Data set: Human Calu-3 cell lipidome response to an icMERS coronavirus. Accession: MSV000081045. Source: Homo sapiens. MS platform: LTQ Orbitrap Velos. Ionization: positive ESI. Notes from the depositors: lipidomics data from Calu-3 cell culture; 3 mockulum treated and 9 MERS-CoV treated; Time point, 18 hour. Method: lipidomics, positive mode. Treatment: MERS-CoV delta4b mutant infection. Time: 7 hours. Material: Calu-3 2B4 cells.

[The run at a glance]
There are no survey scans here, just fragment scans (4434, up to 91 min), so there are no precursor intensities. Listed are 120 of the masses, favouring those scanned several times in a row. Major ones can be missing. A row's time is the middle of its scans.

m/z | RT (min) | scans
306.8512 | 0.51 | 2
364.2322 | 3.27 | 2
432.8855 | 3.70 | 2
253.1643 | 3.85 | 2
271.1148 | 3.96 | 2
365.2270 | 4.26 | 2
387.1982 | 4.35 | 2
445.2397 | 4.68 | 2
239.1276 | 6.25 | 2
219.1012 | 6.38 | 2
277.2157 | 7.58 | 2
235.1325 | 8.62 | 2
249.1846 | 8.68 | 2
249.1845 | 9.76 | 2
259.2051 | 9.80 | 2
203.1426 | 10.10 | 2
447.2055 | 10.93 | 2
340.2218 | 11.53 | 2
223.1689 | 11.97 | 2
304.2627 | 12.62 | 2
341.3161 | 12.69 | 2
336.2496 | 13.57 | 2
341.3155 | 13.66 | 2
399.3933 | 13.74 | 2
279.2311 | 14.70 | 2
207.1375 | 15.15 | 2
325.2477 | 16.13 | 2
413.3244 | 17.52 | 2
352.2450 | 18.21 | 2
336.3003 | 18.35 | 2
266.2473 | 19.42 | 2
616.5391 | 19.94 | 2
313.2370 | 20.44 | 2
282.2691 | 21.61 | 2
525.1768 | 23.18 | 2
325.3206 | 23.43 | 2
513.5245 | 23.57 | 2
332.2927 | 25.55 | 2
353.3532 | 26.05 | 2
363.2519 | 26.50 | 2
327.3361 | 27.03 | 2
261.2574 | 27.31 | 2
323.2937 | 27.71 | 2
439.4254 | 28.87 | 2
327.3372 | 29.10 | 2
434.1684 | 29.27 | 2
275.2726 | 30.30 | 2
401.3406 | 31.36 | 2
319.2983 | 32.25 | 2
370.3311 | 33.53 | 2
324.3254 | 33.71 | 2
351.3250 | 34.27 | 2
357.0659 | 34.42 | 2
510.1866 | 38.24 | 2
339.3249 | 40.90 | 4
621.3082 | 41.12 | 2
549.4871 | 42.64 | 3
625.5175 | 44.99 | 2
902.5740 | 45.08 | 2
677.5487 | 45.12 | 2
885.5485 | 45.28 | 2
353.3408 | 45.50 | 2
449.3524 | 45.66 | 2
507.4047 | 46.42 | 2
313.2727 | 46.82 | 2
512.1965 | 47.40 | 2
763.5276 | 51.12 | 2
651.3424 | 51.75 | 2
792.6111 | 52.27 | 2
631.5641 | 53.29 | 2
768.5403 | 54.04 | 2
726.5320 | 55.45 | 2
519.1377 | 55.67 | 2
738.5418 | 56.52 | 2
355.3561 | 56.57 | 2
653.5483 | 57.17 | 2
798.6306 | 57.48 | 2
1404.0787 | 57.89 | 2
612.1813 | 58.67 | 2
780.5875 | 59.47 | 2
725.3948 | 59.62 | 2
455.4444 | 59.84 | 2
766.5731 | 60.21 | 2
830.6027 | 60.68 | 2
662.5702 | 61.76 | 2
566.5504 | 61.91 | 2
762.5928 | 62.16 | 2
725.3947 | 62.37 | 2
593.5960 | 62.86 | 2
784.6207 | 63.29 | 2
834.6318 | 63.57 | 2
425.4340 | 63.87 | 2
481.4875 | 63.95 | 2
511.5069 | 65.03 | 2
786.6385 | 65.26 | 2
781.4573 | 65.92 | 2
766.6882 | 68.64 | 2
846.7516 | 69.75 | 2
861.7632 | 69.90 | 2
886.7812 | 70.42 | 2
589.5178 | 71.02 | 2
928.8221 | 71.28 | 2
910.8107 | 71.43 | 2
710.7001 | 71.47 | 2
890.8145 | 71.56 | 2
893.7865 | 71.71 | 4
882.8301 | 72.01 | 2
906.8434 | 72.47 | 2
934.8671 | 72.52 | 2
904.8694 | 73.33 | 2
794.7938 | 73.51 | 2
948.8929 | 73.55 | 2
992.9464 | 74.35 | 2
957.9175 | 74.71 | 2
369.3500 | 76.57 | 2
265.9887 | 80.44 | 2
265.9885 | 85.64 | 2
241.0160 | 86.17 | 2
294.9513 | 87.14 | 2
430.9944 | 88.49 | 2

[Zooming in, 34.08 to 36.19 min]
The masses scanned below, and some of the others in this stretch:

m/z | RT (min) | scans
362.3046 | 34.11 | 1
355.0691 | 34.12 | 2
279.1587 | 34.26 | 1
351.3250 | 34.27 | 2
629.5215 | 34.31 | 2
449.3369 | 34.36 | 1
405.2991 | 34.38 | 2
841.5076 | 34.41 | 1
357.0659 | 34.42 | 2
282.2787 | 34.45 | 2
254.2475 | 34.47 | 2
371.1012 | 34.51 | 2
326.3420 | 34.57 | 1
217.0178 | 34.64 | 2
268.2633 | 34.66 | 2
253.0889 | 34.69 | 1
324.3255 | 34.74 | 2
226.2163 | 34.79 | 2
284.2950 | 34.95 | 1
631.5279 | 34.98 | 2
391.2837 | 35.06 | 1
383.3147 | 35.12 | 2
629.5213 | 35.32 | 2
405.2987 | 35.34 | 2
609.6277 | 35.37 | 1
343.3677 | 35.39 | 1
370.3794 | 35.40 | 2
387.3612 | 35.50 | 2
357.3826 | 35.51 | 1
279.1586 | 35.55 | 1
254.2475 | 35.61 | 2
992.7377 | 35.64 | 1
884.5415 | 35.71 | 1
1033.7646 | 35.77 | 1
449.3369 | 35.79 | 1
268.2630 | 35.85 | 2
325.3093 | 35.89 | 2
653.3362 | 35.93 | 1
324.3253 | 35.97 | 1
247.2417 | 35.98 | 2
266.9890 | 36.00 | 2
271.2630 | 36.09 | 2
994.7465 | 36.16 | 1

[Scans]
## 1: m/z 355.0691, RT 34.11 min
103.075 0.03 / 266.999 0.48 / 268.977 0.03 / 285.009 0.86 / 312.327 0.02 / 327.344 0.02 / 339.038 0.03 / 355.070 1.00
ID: Reads as siloxane background ion. Estimated probability 0.95.

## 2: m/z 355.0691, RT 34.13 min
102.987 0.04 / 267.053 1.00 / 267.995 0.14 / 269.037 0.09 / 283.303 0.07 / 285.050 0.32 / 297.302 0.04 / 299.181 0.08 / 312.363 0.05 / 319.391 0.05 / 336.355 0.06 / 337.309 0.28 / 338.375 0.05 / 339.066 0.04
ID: Reads as siloxane background ion. This scan alone may not settle the call. Estimated probability 0.93.

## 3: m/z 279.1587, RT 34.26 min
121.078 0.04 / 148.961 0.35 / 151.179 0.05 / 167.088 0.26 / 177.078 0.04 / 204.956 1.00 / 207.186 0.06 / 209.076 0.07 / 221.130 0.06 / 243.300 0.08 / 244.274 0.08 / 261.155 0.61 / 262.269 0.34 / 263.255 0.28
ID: Ion formula C16H23O4+; adduct and structure open. This scan alone may not settle the call. Much of the strong signal is not assigned to this ion.

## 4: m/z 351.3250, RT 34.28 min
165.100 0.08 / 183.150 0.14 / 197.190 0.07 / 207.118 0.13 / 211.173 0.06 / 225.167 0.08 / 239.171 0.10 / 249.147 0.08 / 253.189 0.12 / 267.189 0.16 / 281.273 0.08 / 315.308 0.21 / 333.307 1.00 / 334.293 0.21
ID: Ion formula C23H43O2+; adduct and structure open. This scan alone may not settle the call. Much of the strong signal is not assigned to this ion.

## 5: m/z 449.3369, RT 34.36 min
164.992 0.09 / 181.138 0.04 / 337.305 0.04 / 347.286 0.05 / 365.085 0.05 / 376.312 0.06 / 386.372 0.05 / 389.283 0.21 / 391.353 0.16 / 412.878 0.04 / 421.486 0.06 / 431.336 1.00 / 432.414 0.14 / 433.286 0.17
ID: Ion formula probably C26H45N2O4+. This scan alone may not settle the call. Much of the strong signal is not assigned to this ion.

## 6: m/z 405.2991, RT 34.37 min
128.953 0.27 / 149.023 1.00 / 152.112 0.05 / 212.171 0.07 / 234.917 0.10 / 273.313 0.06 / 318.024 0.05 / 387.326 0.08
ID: Ion formula probably C25H41O4+. This scan alone may not settle the call. Estimated probability 0.79.
Annotated peaks:
149.023 = C8H5O3+

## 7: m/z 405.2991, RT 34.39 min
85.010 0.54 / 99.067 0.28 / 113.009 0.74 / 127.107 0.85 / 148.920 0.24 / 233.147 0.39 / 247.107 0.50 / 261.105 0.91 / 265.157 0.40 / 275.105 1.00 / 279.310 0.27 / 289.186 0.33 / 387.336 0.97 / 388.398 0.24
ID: Ion formula probably C25H41O4+. This scan alone may not settle the call. Much of the strong signal is not assigned to this ion.

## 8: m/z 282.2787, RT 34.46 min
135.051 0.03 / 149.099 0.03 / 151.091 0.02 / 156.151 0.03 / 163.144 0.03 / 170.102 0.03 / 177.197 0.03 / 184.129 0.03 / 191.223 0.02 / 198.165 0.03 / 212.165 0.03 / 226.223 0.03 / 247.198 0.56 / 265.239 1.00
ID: Ion formula C18H36NO+; adduct and structure open. This scan alone may not settle the call.

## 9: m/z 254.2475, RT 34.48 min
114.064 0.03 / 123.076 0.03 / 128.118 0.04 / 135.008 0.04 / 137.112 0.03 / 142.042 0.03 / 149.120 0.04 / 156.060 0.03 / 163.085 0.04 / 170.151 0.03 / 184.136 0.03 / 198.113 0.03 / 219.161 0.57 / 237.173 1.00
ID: Ion formula C16H32NO+; adduct and structure open. This scan alone may not settle the call. Much of the strong signal is not assigned to this ion.

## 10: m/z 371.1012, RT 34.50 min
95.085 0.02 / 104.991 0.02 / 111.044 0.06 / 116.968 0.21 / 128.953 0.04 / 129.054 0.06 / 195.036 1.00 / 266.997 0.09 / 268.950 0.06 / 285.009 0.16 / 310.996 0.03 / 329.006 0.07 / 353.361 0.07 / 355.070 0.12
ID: Small ions: 129.054 C6H9O3+, 111.044 C6H7O2+.

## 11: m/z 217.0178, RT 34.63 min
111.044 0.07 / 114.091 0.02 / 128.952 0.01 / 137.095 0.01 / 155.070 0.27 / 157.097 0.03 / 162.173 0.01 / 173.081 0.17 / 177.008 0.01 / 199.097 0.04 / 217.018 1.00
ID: Small ions: 111.044 C6H7O2+.

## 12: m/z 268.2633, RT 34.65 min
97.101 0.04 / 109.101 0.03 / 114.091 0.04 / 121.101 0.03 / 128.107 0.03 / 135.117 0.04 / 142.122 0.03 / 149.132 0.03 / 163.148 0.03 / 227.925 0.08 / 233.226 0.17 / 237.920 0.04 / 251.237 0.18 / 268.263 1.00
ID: A weak lead: FA 17:1 amide, C17H33NO, [M+H]+. Estimated probability 0.58.
Annotated peaks:
97.101 = C7H13+
109.101 = C8H13+
114.091 = C6H12NO+
121.101 = C9H13+
128.107 = C7H14NO+
135.117 = C10H15+
142.122 = C8H16NO+
233.226 = C17H29+ (H2O + NH3 lost)
251.237 = C17H31O+ (NH3 lost)
268.263 = precursor

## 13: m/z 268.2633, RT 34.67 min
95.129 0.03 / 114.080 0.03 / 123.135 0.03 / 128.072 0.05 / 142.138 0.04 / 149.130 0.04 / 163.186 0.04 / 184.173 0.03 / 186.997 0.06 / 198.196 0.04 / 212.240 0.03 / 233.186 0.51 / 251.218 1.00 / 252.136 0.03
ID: Ion formula probably C17H34NO+. This scan alone may not settle the call. Much of the strong signal is not assigned to this ion.

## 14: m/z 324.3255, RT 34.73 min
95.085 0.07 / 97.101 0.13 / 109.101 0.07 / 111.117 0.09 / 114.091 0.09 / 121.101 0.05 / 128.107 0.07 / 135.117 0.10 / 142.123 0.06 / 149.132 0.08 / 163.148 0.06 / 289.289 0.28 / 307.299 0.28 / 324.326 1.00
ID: Likely formula C21H41NO ([M+H]+, ion C21H42NO+). Estimated probability 0.94. Class: Fatty Acyls.
Annotated peaks:
95.085 = C7H11+
97.101 = C7H13+
109.101 = C8H13+
111.117 = C8H15+
114.091 = C6H12NO+
121.101 = C9H13+
128.107 = C7H14NO+
135.117 = C10H15+
142.123 = C8H16NO+
149.132 = C11H17+
163.148 = C12H19+
289.289 = C21H37+ (H2O + NH3 lost)
307.299 = C21H39O+ (NH3 lost)
324.326 = precursor

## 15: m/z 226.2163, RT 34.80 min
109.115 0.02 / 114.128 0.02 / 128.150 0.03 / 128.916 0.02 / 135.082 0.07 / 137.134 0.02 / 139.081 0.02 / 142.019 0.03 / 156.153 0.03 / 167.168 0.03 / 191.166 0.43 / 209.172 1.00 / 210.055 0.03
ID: Ion formula C14H28NO+; adduct and structure open. This scan alone may not settle the call. Much of the strong signal is not assigned to this ion.

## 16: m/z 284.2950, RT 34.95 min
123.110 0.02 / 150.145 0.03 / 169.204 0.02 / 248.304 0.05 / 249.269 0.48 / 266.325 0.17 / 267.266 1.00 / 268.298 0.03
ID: Ion formula probably C18H38NO+. This scan alone may not settle the call.

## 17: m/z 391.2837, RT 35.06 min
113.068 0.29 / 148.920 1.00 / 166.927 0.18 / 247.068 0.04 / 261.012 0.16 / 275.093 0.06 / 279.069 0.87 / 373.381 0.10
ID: Ion formula probably C24H39O4+. This scan alone may not settle the call. Much of the strong signal is not assigned to this ion.

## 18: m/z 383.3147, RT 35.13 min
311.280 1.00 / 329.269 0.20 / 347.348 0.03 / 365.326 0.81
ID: Ion formula C23H43O4+; adduct and structure open. This scan alone may not settle the call. Much of the strong signal is not assigned to this ion.

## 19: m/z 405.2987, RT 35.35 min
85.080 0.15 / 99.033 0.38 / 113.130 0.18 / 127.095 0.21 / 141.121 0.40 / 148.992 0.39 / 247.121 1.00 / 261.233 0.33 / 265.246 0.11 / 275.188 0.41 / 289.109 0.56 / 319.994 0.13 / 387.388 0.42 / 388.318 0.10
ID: Ion formula probably C25H41O4+. This scan alone may not settle the call. Much of the strong signal is not assigned to this ion.

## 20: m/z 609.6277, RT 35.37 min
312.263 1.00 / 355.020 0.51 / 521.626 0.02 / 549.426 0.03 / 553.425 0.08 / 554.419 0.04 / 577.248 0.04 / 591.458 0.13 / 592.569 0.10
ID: Reads as siloxane background ion. This scan alone may not settle the call. Estimated probability 0.93.

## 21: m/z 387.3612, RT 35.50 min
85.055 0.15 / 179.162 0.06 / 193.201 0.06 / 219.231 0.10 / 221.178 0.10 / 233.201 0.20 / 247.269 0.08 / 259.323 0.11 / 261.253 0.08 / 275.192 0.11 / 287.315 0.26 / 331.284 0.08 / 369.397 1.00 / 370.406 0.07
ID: Ion formula C27H47O+; adduct and structure open. This scan alone may not settle the call. Much of the strong signal is not assigned to this ion.

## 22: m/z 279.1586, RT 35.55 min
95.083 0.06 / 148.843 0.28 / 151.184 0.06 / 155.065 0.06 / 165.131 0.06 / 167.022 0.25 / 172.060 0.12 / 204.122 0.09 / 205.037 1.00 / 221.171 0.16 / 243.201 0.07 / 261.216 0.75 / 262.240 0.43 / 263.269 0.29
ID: Ion formula C16H23O4+; adduct and structure open. This scan alone may not settle the call. Much of the strong signal is not assigned to this ion.

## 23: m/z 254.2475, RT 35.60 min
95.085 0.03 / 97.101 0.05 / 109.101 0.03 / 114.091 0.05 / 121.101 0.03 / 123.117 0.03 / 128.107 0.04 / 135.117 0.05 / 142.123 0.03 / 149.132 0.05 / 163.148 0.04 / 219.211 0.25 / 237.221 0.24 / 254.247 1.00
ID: A weak lead: FA 16:1 amide, C16H31NO, [M+H]+. Estimated probability 0.57.
Annotated peaks:
95.085 = C7H11+
97.101 = C7H13+
109.101 = C8H13+
114.091 = C6H12NO+
121.101 = C9H13+
123.117 = C9H15+
128.107 = C7H14NO+
135.117 = C10H15+
142.123 = C8H16NO+
219.211 = C16H27+ (H2O + NH3 lost)
237.221 = C16H29O+ (NH3 lost)
254.247 = precursor

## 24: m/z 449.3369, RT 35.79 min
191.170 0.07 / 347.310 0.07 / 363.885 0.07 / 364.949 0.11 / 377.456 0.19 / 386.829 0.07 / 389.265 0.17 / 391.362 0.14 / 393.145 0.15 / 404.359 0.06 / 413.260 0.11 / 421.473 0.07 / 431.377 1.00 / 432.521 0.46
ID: Ion formula probably C26H45N2O4+. This scan alone may not settle the call.

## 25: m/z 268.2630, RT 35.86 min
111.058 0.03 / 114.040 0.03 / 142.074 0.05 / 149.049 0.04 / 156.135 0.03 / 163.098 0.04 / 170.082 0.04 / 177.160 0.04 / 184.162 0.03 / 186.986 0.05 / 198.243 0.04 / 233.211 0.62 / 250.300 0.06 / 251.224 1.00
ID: Ion formula probably C17H34NO+.

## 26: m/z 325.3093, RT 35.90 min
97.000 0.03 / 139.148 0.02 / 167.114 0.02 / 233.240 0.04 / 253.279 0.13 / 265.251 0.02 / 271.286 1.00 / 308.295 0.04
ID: Ion formula C21H41O2+; adduct and structure open. This scan alone may not settle the call.

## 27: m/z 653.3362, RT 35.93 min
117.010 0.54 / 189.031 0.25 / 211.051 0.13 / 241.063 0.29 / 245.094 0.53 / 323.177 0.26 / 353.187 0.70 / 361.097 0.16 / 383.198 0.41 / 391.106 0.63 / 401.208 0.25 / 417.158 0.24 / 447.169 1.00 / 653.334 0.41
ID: Ion formula probably C34H55O8P2+. Estimated probability 0.57.
Annotated peaks:
189.031 = C7H10O4P+
211.051 = C10H12O3P+
241.063 = C11H14O4P+
245.094 = C11H18O4P+
323.177 = C18H28O3P+
353.187 = C19H30O4P+
361.097 = C15H23O6P2+
383.198 = C20H32O5P+
391.106 = C16H25O7P2+
417.158 = C19H31O6P2+
447.169 = C20H33O7P2+
653.334 = precursor

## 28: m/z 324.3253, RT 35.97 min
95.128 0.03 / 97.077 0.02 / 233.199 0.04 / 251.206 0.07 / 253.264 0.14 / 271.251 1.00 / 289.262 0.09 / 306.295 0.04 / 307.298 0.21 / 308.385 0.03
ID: Ion formula C21H42NO+; adduct and structure open. This scan alone may not settle the call. Much of the strong signal is not assigned to this ion.

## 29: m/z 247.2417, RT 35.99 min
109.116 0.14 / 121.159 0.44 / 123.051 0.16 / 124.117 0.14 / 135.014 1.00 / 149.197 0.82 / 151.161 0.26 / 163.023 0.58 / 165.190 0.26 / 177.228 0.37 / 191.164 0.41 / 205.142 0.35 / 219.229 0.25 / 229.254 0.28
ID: Ion formula C18H31+; adduct and structure open. This scan alone may not settle the call. Much of the strong signal is not assigned to this ion.

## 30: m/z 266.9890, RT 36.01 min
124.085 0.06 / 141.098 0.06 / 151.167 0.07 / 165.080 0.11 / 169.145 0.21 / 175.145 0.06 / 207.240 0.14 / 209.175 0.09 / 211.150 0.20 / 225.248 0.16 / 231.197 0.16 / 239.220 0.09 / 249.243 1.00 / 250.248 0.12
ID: Reads as inorganic or metal-containing ion. This scan alone may not settle the call. Estimated probability 0.78.

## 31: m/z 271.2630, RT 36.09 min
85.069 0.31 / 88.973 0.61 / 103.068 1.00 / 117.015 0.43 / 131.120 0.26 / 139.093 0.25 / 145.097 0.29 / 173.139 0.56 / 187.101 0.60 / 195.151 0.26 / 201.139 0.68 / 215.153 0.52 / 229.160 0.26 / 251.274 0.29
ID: Ion formula C17H35O2+; adduct and structure open. This scan alone may not settle the call. Much of the strong signal is not assigned to this ion.

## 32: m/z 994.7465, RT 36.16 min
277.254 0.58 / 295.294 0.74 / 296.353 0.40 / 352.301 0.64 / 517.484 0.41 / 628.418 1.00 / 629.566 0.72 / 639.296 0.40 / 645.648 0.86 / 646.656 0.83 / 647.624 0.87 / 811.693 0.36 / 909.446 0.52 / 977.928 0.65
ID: Ion formula probably C57H102NO12+. What was isolated is the M+2 isotope of that ion.

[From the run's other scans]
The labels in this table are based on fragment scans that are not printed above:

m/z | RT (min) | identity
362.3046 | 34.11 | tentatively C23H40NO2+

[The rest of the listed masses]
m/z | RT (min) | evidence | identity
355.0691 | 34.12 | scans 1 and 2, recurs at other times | probably a siloxane background ion (perhaps background, or a peak's tail)
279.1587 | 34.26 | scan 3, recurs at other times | probably C16H23O4+ (the spectrum may be mixed) (perhaps background, or a peak's tail)
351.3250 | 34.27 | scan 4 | probably C23H43O2+ (the spectrum may be mixed)
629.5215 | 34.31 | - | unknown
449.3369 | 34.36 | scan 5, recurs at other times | tentatively C26H45N2O4+ (the spectrum may be mixed) (perhaps background, or a peak's tail)
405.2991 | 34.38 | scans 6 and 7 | tentatively C25H41O4+
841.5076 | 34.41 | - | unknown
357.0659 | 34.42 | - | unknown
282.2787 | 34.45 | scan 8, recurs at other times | probably C18H36NO+ (perhaps background, or a peak's tail)
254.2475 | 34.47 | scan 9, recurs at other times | probably C16H32NO+ (the spectrum may be mixed) (perhaps background, or a peak's tail)
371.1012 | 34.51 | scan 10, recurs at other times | unknown (perhaps background, or a peak's tail)
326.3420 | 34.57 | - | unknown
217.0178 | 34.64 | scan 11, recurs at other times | unknown (perhaps background, or a peak's tail)
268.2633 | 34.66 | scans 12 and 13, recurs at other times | tentatively FA 17:1 amide, C17H33NO [M+H]+, usually a lab contaminant (perhaps background, or a peak's tail)
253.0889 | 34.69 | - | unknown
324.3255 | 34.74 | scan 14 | probably C21H41NO [M+H]+
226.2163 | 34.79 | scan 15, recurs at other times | probably C14H28NO+ (the spectrum may be mixed) (perhaps background, or a peak's tail)
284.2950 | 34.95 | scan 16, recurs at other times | tentatively C18H38NO+ (perhaps background, or a peak's tail)
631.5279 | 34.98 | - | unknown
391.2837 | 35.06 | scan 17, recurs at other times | tentatively C24H39O4+ (the spectrum may be mixed) (perhaps background, or a peak's tail)
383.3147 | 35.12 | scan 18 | probably C23H43O4+ (the spectrum may be mixed)
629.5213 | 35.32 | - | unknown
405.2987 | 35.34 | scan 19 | tentatively C25H41O4+ (the spectrum may be mixed)
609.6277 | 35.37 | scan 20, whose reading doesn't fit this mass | unknown
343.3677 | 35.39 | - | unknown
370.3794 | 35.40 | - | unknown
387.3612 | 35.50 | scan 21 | probably C27H47O+ (the spectrum may be mixed)
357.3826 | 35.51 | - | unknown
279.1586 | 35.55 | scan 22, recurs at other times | probably C16H23O4+ (the spectrum may be mixed) (perhaps background, or a peak's tail)
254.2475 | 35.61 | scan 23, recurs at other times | tentatively FA 16:1 amide, C16H31NO [M+H]+ (perhaps background, or a peak's tail)
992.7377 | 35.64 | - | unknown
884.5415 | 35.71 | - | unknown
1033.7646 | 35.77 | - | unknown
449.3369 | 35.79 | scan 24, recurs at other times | tentatively C26H45N2O4+ (perhaps background, or a peak's tail)
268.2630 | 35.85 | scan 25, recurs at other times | tentatively C17H34NO+ (perhaps background, or a peak's tail)
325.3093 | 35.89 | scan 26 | probably C21H41O2+
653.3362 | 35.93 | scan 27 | tentatively C34H55O8P2+
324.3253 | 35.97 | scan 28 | probably C21H42NO+ (the spectrum may be mixed)
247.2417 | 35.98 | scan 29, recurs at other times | probably C18H31+ (the spectrum may be mixed) (perhaps background, or a peak's tail)
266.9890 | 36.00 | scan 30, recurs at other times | probably an inorganic or metal-containing ion (perhaps background, or a peak's tail)
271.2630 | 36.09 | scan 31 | probably C17H35O2+ (the spectrum may be mixed)
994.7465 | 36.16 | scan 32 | perhaps an isotope peak of C57H102NO12+